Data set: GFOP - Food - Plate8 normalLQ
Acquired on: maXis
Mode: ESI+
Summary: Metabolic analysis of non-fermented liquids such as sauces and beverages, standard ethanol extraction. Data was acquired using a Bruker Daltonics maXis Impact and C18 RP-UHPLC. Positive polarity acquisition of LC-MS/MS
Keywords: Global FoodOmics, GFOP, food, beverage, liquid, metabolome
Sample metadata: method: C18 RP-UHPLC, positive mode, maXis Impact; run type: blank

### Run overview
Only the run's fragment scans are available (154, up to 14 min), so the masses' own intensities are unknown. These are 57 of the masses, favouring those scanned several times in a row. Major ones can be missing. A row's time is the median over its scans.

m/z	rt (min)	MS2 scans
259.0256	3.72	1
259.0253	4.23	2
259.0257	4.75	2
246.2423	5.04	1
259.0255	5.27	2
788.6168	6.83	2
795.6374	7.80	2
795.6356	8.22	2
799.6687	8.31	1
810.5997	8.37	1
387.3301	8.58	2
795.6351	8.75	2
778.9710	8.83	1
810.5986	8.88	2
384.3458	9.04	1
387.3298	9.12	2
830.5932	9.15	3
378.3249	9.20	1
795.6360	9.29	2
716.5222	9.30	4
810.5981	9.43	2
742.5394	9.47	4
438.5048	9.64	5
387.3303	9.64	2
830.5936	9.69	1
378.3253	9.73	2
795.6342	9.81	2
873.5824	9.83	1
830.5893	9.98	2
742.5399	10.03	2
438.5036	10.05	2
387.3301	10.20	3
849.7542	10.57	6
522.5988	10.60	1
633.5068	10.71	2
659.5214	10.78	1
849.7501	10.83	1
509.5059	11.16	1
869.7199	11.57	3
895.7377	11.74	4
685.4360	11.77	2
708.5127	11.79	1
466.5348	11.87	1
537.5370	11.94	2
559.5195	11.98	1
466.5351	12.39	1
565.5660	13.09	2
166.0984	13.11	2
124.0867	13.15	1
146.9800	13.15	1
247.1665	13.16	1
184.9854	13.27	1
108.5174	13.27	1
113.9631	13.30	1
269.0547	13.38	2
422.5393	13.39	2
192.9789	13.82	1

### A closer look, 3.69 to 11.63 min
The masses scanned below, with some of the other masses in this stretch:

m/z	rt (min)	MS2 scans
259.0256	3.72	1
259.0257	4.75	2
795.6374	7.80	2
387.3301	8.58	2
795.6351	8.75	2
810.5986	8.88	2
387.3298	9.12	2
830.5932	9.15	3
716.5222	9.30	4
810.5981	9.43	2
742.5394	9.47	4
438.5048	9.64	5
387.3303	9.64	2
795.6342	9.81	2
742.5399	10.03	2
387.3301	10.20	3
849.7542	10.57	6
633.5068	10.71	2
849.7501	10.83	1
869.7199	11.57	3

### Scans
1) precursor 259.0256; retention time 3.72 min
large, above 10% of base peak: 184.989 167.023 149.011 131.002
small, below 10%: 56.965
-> Likely metal adduct ion.

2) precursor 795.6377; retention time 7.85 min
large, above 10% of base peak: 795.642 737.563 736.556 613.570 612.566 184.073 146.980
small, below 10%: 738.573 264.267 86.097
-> Best ion formula, uncertain: C44H89N2NaO6P+.
Peak assignments:
  795.642 C44H89N2NaO6P+ precursor
  738.573 C41H82NNaO6P+
  86.097 C5H12N+

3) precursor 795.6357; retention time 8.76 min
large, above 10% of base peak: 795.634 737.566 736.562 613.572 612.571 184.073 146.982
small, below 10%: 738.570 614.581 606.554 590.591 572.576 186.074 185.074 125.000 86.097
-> Best ion formula, uncertain: C44H89N2NaO6P+.
Peak assignments:
  795.634 C44H89N2NaO6P+ precursor
  736.562 C41H80NNaO6P+
  146.982 C2H5NaO4P+

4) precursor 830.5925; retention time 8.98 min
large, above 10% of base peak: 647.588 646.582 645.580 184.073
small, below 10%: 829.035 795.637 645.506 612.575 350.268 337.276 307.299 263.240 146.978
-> C45H85NO10P+; most likely C45H84NO10P as [M+H]+. No structure assigned. Likely class: Glycerophospholipids.
Peak assignments:
  645.580 C42H77O4+
  645.506 C40H69O6+
  350.268 C21H36NO3+
  307.299 C21H39O+
  184.073 C5H15NO4P+

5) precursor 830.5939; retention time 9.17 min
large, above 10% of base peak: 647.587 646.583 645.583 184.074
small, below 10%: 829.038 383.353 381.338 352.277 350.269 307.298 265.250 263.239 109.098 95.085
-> Fragments are those of a phosphatidylserine. Mass fits PS 39:2, C45H84NO10P, as [M+H]+.
Peak assignments:
  645.583 C42H77O4+
  383.353 C24H47O3+
  350.269 C21H36NO3+
  307.298 C21H39O+
  95.085 C7H11+

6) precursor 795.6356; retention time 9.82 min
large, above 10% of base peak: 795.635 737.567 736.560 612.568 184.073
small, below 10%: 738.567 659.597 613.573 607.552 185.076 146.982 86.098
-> Best ion formula, uncertain: C44H89N2NaO6P+.
Peak assignments:
  795.635 C44H89N2NaO6P+ precursor
  736.560 C41H80NNaO6P+
  146.982 C2H5NaO4P+

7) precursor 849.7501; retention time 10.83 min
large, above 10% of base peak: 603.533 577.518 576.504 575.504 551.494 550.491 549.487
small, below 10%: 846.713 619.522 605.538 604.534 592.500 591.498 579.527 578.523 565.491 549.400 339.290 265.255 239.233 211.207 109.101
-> Best ion formula, uncertain: C53H101O7+.
Peak assignments:
  603.533 C39H71O4+
  591.498 C37H67O5+
  577.518 C37H69O4+
  575.504 C37H67O4+
  549.487 C35H65O4+
  339.290 C21H39O3+

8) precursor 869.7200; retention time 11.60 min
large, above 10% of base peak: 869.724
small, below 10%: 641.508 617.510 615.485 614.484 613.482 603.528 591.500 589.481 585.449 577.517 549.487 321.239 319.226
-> Best ion formula, uncertain: C53H98NaO7+.
Peak assignments:
  869.724 C53H98NaO7+ precursor
  641.508 C39H70NaO5+
  613.482 C37H66NaO5+
  591.500 C37H67O5+
  585.449 C35H62NaO5+
  321.239 C18H34NaO3+

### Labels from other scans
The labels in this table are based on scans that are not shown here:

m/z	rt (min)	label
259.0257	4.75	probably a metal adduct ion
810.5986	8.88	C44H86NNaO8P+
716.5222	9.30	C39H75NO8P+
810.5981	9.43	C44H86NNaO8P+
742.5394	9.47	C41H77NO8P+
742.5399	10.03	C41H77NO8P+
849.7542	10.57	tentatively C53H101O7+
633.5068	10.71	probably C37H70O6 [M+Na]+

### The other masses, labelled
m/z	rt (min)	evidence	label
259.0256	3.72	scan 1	probably a metal adduct ion
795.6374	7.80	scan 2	tentatively C44H89N2NaO6P+
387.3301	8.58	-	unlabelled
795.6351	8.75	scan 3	tentatively C44H89N2NaO6P+
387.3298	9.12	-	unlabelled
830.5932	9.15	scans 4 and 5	PS 39:2, C45H84NO10P [M+H]+
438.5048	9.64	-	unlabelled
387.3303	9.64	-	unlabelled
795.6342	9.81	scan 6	tentatively C44H89N2NaO6P+
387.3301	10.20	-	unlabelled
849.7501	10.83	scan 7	tentatively C53H101O7+
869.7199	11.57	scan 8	tentatively C53H98NaO7+